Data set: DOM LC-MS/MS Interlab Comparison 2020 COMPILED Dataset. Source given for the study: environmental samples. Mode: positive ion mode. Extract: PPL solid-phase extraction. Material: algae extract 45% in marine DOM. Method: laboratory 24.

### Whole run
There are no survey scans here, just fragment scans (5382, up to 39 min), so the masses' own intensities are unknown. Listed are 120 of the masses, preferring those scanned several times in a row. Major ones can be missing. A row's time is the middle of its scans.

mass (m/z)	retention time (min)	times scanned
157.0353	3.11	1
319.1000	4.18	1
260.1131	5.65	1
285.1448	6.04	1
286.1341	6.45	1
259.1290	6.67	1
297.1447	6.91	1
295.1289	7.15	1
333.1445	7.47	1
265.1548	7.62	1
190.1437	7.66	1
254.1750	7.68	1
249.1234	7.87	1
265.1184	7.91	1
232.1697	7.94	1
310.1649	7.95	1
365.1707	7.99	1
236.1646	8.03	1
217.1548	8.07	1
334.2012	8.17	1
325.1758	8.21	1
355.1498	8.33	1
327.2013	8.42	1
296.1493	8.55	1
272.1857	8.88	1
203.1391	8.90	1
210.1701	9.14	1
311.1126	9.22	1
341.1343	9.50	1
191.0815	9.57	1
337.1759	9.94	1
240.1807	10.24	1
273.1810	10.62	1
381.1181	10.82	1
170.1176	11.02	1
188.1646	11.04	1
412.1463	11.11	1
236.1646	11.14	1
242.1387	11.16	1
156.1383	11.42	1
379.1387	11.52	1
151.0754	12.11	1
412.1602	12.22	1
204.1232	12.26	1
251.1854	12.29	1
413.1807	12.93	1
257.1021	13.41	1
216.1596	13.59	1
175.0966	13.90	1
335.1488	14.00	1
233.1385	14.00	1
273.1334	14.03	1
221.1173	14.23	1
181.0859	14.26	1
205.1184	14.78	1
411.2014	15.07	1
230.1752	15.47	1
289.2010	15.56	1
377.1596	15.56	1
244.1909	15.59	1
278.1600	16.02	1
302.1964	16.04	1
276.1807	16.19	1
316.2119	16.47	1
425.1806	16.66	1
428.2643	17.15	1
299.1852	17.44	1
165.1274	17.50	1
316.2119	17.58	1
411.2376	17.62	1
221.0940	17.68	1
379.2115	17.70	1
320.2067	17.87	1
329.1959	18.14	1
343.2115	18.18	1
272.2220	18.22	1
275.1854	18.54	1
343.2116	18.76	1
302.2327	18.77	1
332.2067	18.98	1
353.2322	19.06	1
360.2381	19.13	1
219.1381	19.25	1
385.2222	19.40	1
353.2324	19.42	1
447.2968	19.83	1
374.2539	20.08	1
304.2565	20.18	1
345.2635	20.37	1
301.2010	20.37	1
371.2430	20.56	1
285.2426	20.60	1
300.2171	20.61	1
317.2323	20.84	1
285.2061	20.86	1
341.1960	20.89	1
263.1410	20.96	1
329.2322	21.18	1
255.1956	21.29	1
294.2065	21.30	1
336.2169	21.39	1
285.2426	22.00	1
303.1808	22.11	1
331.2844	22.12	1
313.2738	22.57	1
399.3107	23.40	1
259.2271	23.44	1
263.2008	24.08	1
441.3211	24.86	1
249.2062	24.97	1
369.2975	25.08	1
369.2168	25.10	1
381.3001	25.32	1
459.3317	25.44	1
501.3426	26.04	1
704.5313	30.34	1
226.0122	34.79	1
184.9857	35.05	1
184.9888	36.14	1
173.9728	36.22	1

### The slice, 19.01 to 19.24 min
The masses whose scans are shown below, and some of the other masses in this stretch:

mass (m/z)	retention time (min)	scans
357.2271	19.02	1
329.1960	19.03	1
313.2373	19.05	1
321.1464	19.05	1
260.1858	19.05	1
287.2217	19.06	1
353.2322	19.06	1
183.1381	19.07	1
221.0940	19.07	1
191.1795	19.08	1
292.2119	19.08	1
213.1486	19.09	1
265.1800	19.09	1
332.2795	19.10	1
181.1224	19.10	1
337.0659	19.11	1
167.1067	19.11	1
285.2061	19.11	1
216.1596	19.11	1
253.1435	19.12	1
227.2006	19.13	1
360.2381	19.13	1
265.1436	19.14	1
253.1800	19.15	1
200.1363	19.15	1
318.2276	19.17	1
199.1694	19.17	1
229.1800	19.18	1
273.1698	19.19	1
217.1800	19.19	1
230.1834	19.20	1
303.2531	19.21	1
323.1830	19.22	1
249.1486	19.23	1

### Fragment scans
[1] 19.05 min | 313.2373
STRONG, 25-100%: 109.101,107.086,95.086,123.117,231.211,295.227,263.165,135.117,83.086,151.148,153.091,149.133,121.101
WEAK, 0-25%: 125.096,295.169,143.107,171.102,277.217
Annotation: C18H33O4+; most likely C18H32O4 as [M+H]+. No structure assigned.
Assigned peaks: 83.086 C6H11+; 95.086 C7H11+; 107.086 C8H11+; 109.101 C8H13+; 121.101 C9H13+ (loss of C9H20O4); 123.117 C9H15+ (loss of C9H18O4); 125.096 C8H13O+ (loss of C10H20O3); 135.117 C10H15+ (loss of C8H18O4); 143.107 C8H15O2+ (loss of C10H18O2); 149.133 C11H17+ (loss of C7H16O4); 151.148 C11H19+ (loss of C7H14O4); 153.091 C9H13O2+ (loss of C9H20O2); 171.102 C9H15O3+ (loss of C9H18O); 231.211 C17H27+; 277.217 C18H29O2+ (loss of 2 H2O); 295.227 C18H31O3+ (loss of H2O)

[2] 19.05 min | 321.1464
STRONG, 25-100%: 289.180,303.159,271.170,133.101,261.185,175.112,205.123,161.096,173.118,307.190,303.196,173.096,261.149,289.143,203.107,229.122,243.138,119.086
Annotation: Fragments with one fitting formula: 173.118 C9H17O3+, 133.101 C10H13+, 119.086 C9H11+.

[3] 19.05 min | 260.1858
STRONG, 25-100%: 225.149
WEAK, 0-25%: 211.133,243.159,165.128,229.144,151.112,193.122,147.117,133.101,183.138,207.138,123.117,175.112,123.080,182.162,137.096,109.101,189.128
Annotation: Composition C13H26NO4+; not identified further.
Assigned peaks: 109.101 C8H13+ (loss of C5H13NO4); 123.080 C8H11O+; 123.117 C9H15+ (loss of C4H11NO4); 133.101 C10H13+; 137.096 C9H13O+; 147.117 C11H15+; 151.112 C10H15O+; 165.128 C11H17O+; 175.112 C12H15O+; 183.138 C11H19O2+ (loss of C2H7NO2); 193.122 C12H17O2+; 207.138 C13H19O2+ (loss of 2 H2O + NH3); 211.133 C12H19O3+; 225.149 C13H21O3+ (loss of H2O + NH3); 229.144 C12H21O4+ (loss of CH5N); 243.159 C13H23O4+ (loss of NH3)

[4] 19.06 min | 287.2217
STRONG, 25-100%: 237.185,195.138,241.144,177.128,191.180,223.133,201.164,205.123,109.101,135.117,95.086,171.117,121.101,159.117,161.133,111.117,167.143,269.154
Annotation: Fragments with one fitting formula: 167.143 C11H19O+, 111.117 C8H15+, 109.101 C8H13+, 95.086 C7H11+.

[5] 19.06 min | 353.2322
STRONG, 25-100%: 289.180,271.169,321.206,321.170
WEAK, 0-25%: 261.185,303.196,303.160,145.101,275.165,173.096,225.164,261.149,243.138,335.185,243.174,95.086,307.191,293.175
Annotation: C20H33O5+; most likely C20H32O5 as [M+H]+. No structure assigned.
Assigned peaks: 95.086 C7H11+; 145.101 C11H13+; 173.096 C12H13O+; 225.164 C17H21+; 243.174 C17H23O+; 261.185 C17H25O2+ (loss of C3H8O3); 271.169 C18H23O2+; 275.165 C17H23O3+; 289.180 C18H25O3+; 293.175 C17H25O4+ (loss of C3H8O); 303.196 C19H27O3+; 307.191 C18H27O4+ (loss of C2H6O); 321.206 C19H29O4+ (loss of CH4O)

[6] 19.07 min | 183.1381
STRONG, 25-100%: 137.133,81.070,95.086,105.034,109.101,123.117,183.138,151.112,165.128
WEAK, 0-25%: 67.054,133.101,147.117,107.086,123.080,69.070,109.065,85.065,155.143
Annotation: C11H19O2+; most likely C11H18O2 as [M+H]+. No structure assigned.
Assigned peaks: 67.054 C5H7+ (loss of C6H12O2); 69.070 C5H9+ (loss of C6H10O2); 81.070 C6H9+ (loss of C5H10O2); 85.065 C5H9O+ (loss of C6H10O); 95.086 C7H11+ (loss of C4H8O2); 107.086 C8H11+ (loss of C3H8O2); 109.065 C7H9O+ (loss of C4H10O); 109.101 C8H13+ (loss of C3H6O2); 123.080 C8H11O+ (loss of C3H8O); 123.117 C9H15+ (loss of C2H4O2); 133.101 C10H13+; 137.133 C10H17+ (loss of CH2O2); 147.117 C11H15+ (loss of 2 H2O); 151.112 C10H15O+ (loss of CH4O); 155.143 C10H19O+ (loss of CO); 165.128 C11H17O+ (loss of H2O); 183.138 C11H19O2+ precursor

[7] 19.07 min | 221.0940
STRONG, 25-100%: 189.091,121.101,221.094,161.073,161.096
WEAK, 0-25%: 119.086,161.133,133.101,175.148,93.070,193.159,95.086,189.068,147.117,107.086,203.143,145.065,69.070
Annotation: C11H18KO2+; most likely C11H18O2 as [M+K]+. No structure assigned. Another ion of the same compound would help confirm this.
Assigned peaks: 69.070 C5H9+ (loss of C6H9KO2); 93.070 C7H9+ (loss of C4H9KO2); 95.086 C7H11+ (loss of C4H7KO2); 107.086 C8H11+ (loss of C3H7KO2); 119.086 C9H11+; 121.101 C9H13+ (loss of C2H5KO2); 133.101 C10H13+; 147.117 C11H15+; 161.073 C9H14K+ (loss of C2H4O2); 189.068 C10H14KO+ (loss of CH4O); 221.094 C11H18KO2+ precursor

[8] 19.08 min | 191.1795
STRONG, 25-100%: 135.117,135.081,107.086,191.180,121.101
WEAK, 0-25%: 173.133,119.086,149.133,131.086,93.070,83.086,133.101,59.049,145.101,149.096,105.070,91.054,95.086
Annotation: Composition C14H23+; not identified further.
Assigned peaks: 83.086 C6H11+ (loss of C8H12); 91.054 C7H7+ (loss of C7H16); 93.070 C7H9+ (loss of C7H14); 95.086 C7H11+ (loss of C7H12); 105.070 C8H9+ (loss of C6H14); 107.086 C8H11+ (loss of C6H12); 119.086 C9H11+ (loss of C5H12); 121.101 C9H13+ (loss of C5H10); 133.101 C10H13+ (loss of C4H10); 135.117 C10H15+ (loss of C4H8); 149.133 C11H17+ (loss of C3H6); 191.180 C14H23+ precursor

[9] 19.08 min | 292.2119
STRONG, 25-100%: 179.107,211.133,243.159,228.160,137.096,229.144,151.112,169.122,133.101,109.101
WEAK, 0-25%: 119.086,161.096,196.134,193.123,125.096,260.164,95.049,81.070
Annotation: Composition C14H30NO5+; not identified further.
Assigned peaks: 81.070 C6H9+; 95.049 C6H7O+; 109.101 C8H13+; 119.086 C9H11+; 125.096 C8H13O+; 133.101 C10H13+; 137.096 C9H13O+; 151.112 C10H15O+; 161.096 C11H13O+; 179.107 C11H15O2+; 193.123 C12H17O2+; 196.134 C11H18NO2+; 211.133 C12H19O3+; 228.160 C12H22NO3+; 229.144 C12H21O4+; 243.159 C13H23O4+

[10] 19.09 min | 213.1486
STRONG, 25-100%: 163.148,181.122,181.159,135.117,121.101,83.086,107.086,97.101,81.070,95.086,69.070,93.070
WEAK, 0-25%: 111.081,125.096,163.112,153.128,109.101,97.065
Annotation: Composition C12H21O3+; not identified further.
Assigned peaks: 69.070 C5H9+ (loss of C7H12O3); 81.070 C6H9+ (loss of C6H12O3); 83.086 C6H11+ (loss of C6H10O3); 93.070 C7H9+ (loss of C5H12O3); 95.086 C7H11+ (loss of C5H10O3); 97.065 C6H9O+ (loss of C6H12O2); 97.101 C7H13+ (loss of C5H8O3); 107.086 C8H11+ (loss of C4H10O3); 109.101 C8H13+ (loss of C4H8O3); 111.081 C7H11O+ (loss of C5H10O2); 121.101 C9H13+ (loss of C3H8O3); 125.096 C8H13O+ (loss of C4H8O2); 135.117 C10H15+ (loss of C2H6O3); 153.128 C10H17O+ (loss of C2H4O2); 163.112 C11H15O+; 181.122 C11H17O2+ (loss of CH4O)

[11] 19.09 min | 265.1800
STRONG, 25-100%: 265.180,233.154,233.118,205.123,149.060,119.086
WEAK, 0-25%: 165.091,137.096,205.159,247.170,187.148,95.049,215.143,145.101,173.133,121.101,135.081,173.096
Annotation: Composition C16H25O3+; not identified further.
Assigned peaks: 95.049 C6H7O+ (loss of C10H18O2); 119.086 C9H11+ (loss of C7H14O3); 121.101 C9H13+ (loss of C7H12O3); 135.081 C9H11O+ (loss of C7H14O2); 137.096 C9H13O+ (loss of C7H12O2); 145.101 C11H13+ (loss of C5H12O3); 149.060 C9H9O2+ (loss of C7H16O); 165.091 C10H13O2+ (loss of C6H12O); 173.133 C13H17+ (loss of C3H8O3); 187.148 C14H19+ (loss of C2H6O3); 205.123 C13H17O2+ (loss of C3H8O); 205.159 C14H21O+ (loss of C2H4O2); 215.143 C15H19O+; 233.154 C15H21O2+ (loss of CH4O); 247.170 C16H23O2+ (loss of H2O); 265.180 C16H25O3+ precursor

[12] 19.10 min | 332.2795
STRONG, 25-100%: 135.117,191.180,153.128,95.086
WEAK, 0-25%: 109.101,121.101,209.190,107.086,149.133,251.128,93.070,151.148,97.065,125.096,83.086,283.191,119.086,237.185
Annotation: C18H38NO4+; most likely C18H34O4 as [M+NH4]+. No structure assigned.
Assigned peaks: 83.086 C6H11+; 93.070 C7H9+; 95.086 C7H11+; 97.065 C6H9O+; 107.086 C8H11+; 109.101 C8H13+; 119.086 C9H11+; 121.101 C9H13+; 125.096 C8H13O+; 135.117 C10H15+; 149.133 C11H17+; 151.148 C11H19+; 153.128 C10H17O+; 237.185 C15H25O2+

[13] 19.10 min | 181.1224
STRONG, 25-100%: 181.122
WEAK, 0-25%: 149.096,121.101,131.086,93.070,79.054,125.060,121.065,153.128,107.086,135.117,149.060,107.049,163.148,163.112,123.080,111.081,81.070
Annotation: Composition C11H17O2+; not identified further.
Assigned peaks: 79.054 C6H7+ (loss of C5H10O2); 81.070 C6H9+ (loss of C5H8O2); 93.070 C7H9+ (loss of C4H8O2); 107.049 C7H7O+ (loss of C4H10O); 107.086 C8H11+ (loss of C3H6O2); 111.081 C7H11O+ (loss of C4H6O); 121.065 C8H9O+ (loss of C3H8O); 121.101 C9H13+ (loss of C2H4O2); 123.080 C8H11O+ (loss of C3H6O); 125.060 C7H9O2+ (loss of C4H8); 131.086 C10H11+; 135.117 C10H15+ (loss of CH2O2); 149.096 C10H13O+ (loss of CH4O); 153.128 C10H17O+ (loss of CO); 163.112 C11H15O+ (loss of H2O); 181.122 C11H17O2+ precursor

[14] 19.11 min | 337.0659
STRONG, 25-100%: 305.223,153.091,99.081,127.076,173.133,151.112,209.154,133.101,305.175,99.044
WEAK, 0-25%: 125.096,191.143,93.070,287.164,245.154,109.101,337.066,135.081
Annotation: Fragments with one fitting formula: 135.081 C9H11O+, 133.101 C10H13+, 127.076 C7H11O2+, 125.096 C8H13O+, 109.101 C8H13+, 99.081 C6H11O+, 99.044 C5H7O2+, 93.070 C7H9+.

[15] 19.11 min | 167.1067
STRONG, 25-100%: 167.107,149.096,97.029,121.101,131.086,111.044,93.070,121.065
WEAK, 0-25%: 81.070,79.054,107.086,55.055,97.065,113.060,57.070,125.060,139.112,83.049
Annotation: Composition C10H15O2+; not identified further.
Assigned peaks: 55.055 C4H7+ (loss of C6H8O2); 57.070 C4H9+ (loss of C6H6O2); 79.054 C6H7+ (loss of C4H8O2); 81.070 C6H9+ (loss of C4H6O2); 83.049 C5H7O+ (loss of C5H8O); 93.070 C7H9+ (loss of C3H6O2); 97.029 C5H5O2+ (loss of C5H10); 97.065 C6H9O+ (loss of C4H6O); 107.086 C8H11+ (loss of C2H4O2); 111.044 C6H7O2+ (loss of C4H8); 113.060 C6H9O2+ (loss of C4H6); 121.065 C8H9O+ (loss of C2H6O); 121.101 C9H13+ (loss of CH2O2); 125.060 C7H9O2+ (loss of C3H6); 131.086 C10H11+ (loss of 2 H2O); 139.112 C9H15O+ (loss of CO); 149.096 C10H13O+ (loss of H2O); 167.107 C10H15O2+ precursor

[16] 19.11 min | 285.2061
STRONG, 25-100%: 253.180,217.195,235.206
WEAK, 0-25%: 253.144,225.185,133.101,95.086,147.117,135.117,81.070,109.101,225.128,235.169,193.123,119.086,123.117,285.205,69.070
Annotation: Composition C16H29O4+; not identified further.
Assigned peaks: 69.070 C5H9+; 81.070 C6H9+; 95.086 C7H11+ (loss of C9H18O4); 109.101 C8H13+ (loss of C8H16O4); 119.086 C9H11+; 123.117 C9H15+ (loss of C7H14O4); 133.101 C10H13+; 135.117 C10H15+ (loss of C6H14O4); 147.117 C11H15+; 225.185 C14H25O2+ (loss of C2H4O2); 235.169 C15H23O2+; 253.180 C15H25O3+ (loss of CH4O); 285.205 C16H29O4+ precursor

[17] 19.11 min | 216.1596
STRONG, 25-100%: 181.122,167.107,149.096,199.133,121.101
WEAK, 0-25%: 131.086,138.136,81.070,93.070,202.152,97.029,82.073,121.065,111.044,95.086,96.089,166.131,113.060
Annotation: C11H22NO3+; most likely C11H18O3 as [M+NH4]+. No structure assigned.
Assigned peaks: 81.070 C6H9+ (loss of C5H13NO3); 93.070 C7H9+; 95.086 C7H11+ (loss of C4H11NO3); 97.029 C5H5O2+; 111.044 C6H7O2+; 113.060 C6H9O2+ (loss of C5H13NO); 121.065 C8H9O+; 121.101 C9H13+; 131.086 C10H11+; 149.096 C10H13O+; 167.107 C10H15O2+; 181.122 C11H17O2+ (loss of H2O + NH3); 199.133 C11H19O3+ (loss of NH3)

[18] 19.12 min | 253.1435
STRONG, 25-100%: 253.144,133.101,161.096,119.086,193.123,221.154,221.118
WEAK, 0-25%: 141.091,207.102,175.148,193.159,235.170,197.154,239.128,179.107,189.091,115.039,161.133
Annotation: C14H21O4+; most likely C14H20O4 as [M+H]+. No structure assigned.
Assigned peaks: 115.039 C5H7O3+ (loss of C9H14O); 119.086 C9H11+ (loss of C5H10O4); 133.101 C10H13+ (loss of C4H8O4); 141.091 C8H13O2+ (loss of C6H8O2); 161.096 C11H13O+ (loss of C3H8O3); 161.133 C12H17+ (loss of C2H4O4); 175.148 C13H19+ (loss of CH2O4); 179.107 C11H15O2+ (loss of C3H6O2); 189.091 C12H13O2+; 193.123 C12H17O2+ (loss of C2H4O2); 197.154 C12H21O2+ (loss of C2O2); 207.102 C12H15O3+ (loss of C2H6O); 221.118 C13H17O3+ (loss of CH4O); 239.128 C13H19O4+ (loss of CH2); 253.144 C14H21O4+ precursor
Possible structures for C14H20O4 [M+H]+ (probability): dimethyl adamantane-1,3-dicarboxylate, COC(=O)C12CC3CC(C1)CC(C(=O)OC)(C3)C2, p=0.14; something else, p=0.86

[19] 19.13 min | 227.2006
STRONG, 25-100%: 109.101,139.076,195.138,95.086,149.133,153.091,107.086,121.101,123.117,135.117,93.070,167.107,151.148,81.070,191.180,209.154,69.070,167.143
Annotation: C14H27O2+; most likely C14H26O2 as [M+H]+. No structure assigned.
Assigned peaks: 69.070 C5H9+ (loss of C9H18O2); 81.070 C6H9+ (loss of C8H18O2); 93.070 C7H9+; 95.086 C7H11+ (loss of C7H16O2); 107.086 C8H11+; 109.101 C8H13+ (loss of C6H14O2); 121.101 C9H13+; 123.117 C9H15+ (loss of C5H12O2); 149.133 C11H17+; 151.148 C11H19+ (loss of C3H8O2); 167.143 C11H19O+ (loss of C3H8O); 191.180 C14H23+ (loss of 2 H2O)

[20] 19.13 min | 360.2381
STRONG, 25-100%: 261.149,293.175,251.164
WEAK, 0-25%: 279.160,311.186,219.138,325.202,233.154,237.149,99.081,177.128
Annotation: C18H34NO6+; most likely C18H30O6 as [M+NH4]+. No structure assigned.
Assigned peaks: 233.154 C15H21O2+; 251.164 C15H23O3+; 261.149 C16H21O3+; 279.160 C16H23O4+; 293.175 C17H25O4+; 311.186 C17H27O5+; 325.202 C18H29O5+ (loss of H2O + NH3)

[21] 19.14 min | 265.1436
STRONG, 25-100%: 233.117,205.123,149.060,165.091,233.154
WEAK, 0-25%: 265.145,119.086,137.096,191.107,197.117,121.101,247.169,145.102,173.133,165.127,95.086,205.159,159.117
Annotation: Composition C15H21O4+; not identified further.
Assigned peaks: 95.086 C7H11+ (loss of C8H10O4); 119.086 C9H11+ (loss of C6H10O4); 121.101 C9H13+ (loss of C6H8O4); 137.096 C9H13O+ (loss of C6H8O3); 145.102 C11H13+ (loss of C4H8O4); 149.060 C9H9O2+ (loss of C6H12O2); 159.117 C12H15+ (loss of C3H6O4); 165.091 C10H13O2+ (loss of C5H8O2); 165.127 C11H17O+ (loss of C4H4O3); 173.133 C13H17+ (loss of C2H4O4); 191.107 C12H15O2+ (loss of C3H6O2); 197.117 C11H17O3+ (loss of C4H4O); 205.123 C13H17O2+ (loss of C2H4O2); 233.117 C14H17O3+ (loss of CH4O); 265.145 C15H21O4+ precursor

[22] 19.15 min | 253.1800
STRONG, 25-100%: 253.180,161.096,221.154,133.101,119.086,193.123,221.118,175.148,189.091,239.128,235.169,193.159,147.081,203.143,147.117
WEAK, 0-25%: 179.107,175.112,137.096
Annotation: Composition C15H25O3+; not identified further.
Assigned peaks: 119.086 C9H11+ (loss of C6H14O3); 133.101 C10H13+ (loss of C5H12O3); 137.096 C9H13O+ (loss of C6H12O2); 147.117 C11H15+ (loss of C4H10O3); 175.112 C12H15O+; 175.148 C13H19+ (loss of C2H6O3); 179.107 C11H15O2+ (loss of C4H10O); 193.123 C12H17O2+ (loss of C3H8O); 193.159 C13H21O+ (loss of C2H4O2); 203.143 C14H19O+; 221.154 C14H21O2+ (loss of CH4O); 235.169 C15H23O2+ (loss of H2O); 253.180 C15H25O3+ precursor

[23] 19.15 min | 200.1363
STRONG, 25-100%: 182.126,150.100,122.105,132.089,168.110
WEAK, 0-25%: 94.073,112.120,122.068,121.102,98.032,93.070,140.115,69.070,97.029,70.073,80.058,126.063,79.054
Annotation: Composition C11H19O3+; not identified further. What was isolated is the M+1 isotope of that ion.

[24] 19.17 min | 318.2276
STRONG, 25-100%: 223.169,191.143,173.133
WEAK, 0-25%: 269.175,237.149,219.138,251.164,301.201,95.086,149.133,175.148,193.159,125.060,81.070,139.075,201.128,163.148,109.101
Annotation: Composition C16H32NO5+; not identified further.
Assigned peaks: 81.070 C6H9+; 95.086 C7H11+; 109.101 C8H13+; 125.060 C7H9O2+; 139.075 C8H11O2+; 149.133 C11H17+; 163.148 C12H19+; 173.133 C13H17+; 175.148 C13H19+; 191.143 C13H19O+; 193.159 C13H21O+; 201.128 C14H17O+; 219.138 C14H19O2+; 223.169 C14H23O2+; 237.149 C14H21O3+; 251.164 C15H23O3+; 269.175 C15H25O4+; 301.201 C16H29O5+ (loss of NH3)

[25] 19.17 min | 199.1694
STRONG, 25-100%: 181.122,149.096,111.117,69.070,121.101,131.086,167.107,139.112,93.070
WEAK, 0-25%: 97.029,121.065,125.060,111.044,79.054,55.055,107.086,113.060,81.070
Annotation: C12H23O2+; most likely C12H22O2 as [M+H]+. No structure assigned.

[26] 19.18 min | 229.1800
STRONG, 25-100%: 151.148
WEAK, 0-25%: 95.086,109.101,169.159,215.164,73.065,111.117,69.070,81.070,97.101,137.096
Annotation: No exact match. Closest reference: 3-hydroxy-8-undecenoic acid, CCC=CCCCCC(O)CC(=O)O ([M+H]+ 201.1485), shifted by +28.0313 (+C2H4). So [M+H]+ of C13H24O3. Treat the relationship as a lead only.
Assigned peaks: 69.070 C5H9+ (loss of C8H16O3); 81.070 C6H9+ (loss of C7H16O3); 95.086 C7H11+ (loss of C6H14O3); 97.101 C7H13+ (loss of C6H12O3); 109.101 C8H13+ (loss of C5H12O3); 111.117 C8H15+ (loss of C5H10O3); 151.148 C11H19+ (loss of C2H6O3); 169.159 C11H21O+ (loss of C2H4O2)

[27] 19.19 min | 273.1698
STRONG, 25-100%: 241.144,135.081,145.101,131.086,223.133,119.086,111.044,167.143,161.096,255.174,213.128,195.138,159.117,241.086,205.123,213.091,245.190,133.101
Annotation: Best ion formula, uncertain: C14H25O5+.
Assigned peaks: 111.044 C6H7O2+ (loss of C8H18O3); 119.086 C9H11+; 131.086 C10H11+; 133.101 C10H13+; 135.081 C9H11O+; 145.101 C11H13+; 159.117 C12H15+; 161.096 C11H13O+; 167.143 C11H19O+ (loss of C3H6O4); 195.138 C12H19O2+ (loss of C2H6O3); 205.123 C13H17O2+; 223.133 C13H19O3+; 241.144 C13H21O4+ (loss of CH4O)
Possible structures for C14H24O5 [M+H]+ (probability): methyl 4-[5-(4-methoxy-4-oxobutyl)oxolan-2-yl]butanoate, COC(=O)CCCC1CCC(CCCC(=O)OC)O1, p=0.13; dimethyl 4-oxododecanedioate, COC(=O)CCCCCCCC(=O)CCC(=O)OC, p=0.13; dimethyl (E)-4-hydroxydodec-2-enedioate, COC(=O)C=CC(O)CCCCCCCC(=O)OC, p=0.09; something else, p=0.65

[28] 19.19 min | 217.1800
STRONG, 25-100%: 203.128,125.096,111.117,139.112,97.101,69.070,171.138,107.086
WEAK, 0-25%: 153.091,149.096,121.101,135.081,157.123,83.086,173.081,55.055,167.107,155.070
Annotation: C12H25O3+; most likely C12H24O3 as [M+H]+. No structure assigned.
Assigned peaks: 55.055 C4H7+ (loss of C8H18O3); 69.070 C5H9+ (loss of C7H16O3); 83.086 C6H11+ (loss of C6H14O3); 97.101 C7H13+ (loss of C5H12O3); 107.086 C8H11+; 111.117 C8H15+ (loss of C4H10O3); 121.101 C9H13+; 139.112 C9H15O+; 157.123 C9H17O2+ (loss of C3H8O); 171.138 C10H19O2+ (loss of C2H6O)

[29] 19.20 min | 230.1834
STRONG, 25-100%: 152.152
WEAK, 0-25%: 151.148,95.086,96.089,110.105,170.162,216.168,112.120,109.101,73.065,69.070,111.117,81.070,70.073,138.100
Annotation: Composition C13H25O3+; not identified further. What was isolated is the M+1 isotope of that ion.

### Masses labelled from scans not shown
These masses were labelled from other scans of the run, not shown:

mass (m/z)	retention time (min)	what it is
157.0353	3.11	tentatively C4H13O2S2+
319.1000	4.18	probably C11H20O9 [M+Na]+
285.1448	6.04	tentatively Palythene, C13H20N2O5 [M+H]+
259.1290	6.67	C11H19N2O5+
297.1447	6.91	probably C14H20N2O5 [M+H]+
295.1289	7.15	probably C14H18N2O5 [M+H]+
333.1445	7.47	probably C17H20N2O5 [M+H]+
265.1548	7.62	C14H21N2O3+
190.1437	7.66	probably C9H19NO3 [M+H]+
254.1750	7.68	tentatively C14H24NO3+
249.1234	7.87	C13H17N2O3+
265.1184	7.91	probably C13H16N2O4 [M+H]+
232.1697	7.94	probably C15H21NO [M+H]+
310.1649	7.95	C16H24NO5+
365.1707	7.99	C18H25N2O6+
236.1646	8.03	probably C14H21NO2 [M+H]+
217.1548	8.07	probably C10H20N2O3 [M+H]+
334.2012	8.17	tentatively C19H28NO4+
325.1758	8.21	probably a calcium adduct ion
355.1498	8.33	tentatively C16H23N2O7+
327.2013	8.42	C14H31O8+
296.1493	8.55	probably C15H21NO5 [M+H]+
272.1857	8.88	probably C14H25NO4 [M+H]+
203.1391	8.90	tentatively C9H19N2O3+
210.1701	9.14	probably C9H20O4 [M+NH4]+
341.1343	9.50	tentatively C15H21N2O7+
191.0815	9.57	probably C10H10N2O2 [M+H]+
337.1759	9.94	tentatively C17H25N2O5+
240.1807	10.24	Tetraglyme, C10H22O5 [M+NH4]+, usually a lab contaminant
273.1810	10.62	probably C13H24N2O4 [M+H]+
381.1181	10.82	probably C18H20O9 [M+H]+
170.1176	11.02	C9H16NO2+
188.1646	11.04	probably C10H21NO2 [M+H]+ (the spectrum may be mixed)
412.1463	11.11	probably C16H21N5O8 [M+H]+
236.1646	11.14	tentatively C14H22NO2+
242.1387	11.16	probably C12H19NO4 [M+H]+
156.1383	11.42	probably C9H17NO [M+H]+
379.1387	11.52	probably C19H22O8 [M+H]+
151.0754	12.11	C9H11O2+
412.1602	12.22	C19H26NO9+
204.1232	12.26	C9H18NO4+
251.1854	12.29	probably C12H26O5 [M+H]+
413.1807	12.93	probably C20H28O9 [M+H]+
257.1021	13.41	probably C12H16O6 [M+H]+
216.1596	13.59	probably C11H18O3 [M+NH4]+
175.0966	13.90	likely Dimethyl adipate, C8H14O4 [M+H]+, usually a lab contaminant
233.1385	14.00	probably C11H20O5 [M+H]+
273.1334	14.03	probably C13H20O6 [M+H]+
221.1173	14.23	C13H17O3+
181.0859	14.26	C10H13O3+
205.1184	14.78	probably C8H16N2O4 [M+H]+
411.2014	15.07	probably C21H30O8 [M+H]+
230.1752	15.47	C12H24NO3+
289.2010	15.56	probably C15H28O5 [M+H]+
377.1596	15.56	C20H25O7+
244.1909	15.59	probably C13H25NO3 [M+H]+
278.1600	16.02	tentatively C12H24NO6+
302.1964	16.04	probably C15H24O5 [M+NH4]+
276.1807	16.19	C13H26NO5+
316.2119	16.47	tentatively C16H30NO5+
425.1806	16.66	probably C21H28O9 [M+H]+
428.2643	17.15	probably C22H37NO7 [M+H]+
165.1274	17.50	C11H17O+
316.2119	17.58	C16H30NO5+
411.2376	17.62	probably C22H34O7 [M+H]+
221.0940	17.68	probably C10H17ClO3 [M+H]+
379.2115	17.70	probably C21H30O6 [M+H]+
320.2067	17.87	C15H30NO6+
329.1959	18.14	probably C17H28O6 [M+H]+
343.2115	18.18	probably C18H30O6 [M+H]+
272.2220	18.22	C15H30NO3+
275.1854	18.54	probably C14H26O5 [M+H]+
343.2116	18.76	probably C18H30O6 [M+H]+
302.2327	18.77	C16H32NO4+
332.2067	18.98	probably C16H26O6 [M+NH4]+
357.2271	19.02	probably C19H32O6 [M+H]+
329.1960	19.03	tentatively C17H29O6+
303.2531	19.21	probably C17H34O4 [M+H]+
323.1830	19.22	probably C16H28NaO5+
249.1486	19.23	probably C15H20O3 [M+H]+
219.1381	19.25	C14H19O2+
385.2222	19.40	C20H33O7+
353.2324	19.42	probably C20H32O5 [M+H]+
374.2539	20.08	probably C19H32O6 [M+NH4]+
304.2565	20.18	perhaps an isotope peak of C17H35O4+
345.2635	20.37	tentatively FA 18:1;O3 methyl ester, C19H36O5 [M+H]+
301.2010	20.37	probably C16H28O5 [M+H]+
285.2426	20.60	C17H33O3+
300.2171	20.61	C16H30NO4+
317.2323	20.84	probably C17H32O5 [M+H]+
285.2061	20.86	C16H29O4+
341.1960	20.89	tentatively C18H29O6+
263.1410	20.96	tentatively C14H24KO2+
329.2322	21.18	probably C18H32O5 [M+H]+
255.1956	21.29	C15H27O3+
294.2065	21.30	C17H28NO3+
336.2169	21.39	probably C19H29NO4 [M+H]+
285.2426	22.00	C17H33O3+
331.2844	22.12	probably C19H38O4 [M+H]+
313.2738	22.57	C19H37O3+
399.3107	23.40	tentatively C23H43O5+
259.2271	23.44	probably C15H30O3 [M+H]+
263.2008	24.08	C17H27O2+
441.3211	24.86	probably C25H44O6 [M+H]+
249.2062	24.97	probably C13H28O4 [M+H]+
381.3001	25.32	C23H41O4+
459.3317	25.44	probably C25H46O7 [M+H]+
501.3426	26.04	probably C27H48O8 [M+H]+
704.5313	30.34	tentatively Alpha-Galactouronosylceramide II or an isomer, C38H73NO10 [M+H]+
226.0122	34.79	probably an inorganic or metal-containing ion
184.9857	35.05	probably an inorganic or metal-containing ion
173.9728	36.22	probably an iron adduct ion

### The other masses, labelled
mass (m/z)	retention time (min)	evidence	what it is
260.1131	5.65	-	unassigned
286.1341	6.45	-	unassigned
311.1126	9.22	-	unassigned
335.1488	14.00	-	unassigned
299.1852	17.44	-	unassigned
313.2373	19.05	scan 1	probably C18H32O4 [M+H]+
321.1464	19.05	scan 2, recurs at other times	unassigned (perhaps background, or a peak's tail)
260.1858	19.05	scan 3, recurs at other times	C13H26NO4+ (perhaps background, or a peak's tail)
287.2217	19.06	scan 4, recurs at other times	unassigned (perhaps background, or a peak's tail)
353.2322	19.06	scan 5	probably C20H32O5 [M+H]+
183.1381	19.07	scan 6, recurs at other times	probably C11H18O2 [M+H]+ (perhaps background, or a peak's tail)
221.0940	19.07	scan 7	probably C11H18O2 [M+K]+
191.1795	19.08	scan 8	C14H23+
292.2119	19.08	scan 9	C14H30NO5+
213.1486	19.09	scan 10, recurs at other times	C12H21O3+ (perhaps background, or a peak's tail)
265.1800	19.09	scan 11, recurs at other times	C16H25O3+ (perhaps background, or a peak's tail)
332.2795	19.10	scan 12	probably C18H34O4 [M+NH4]+
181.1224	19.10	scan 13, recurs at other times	C11H17O2+ (perhaps background, or a peak's tail)
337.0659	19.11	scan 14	unassigned
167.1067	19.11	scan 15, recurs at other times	C10H15O2+ (perhaps background, or a peak's tail)
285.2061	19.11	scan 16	C16H29O4+
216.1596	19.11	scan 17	probably C11H18O3 [M+NH4]+
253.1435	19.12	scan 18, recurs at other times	probably C14H20O4 [M+H]+ (perhaps background, or a peak's tail)
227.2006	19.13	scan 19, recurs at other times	probably C14H26O2 [M+H]+ (perhaps background, or a peak's tail)
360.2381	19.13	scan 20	probably C18H30O6 [M+NH4]+
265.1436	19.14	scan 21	C15H21O4+
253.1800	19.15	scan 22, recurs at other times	C15H25O3+ (perhaps background, or a peak's tail)
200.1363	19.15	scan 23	perhaps an isotope peak of C11H19O3+
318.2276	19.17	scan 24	C16H32NO5+
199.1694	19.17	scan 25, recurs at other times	probably C12H22O2 [M+H]+ (perhaps background, or a peak's tail)
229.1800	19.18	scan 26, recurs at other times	probably C13H24O3 [M+H]+ (perhaps background, or a peak's tail)
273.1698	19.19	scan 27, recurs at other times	tentatively C14H25O5+ (perhaps background, or a peak's tail)
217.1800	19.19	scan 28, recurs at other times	probably C12H24O3 [M+H]+ (perhaps background, or a peak's tail)
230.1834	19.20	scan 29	perhaps an isotope peak of C13H25O3+
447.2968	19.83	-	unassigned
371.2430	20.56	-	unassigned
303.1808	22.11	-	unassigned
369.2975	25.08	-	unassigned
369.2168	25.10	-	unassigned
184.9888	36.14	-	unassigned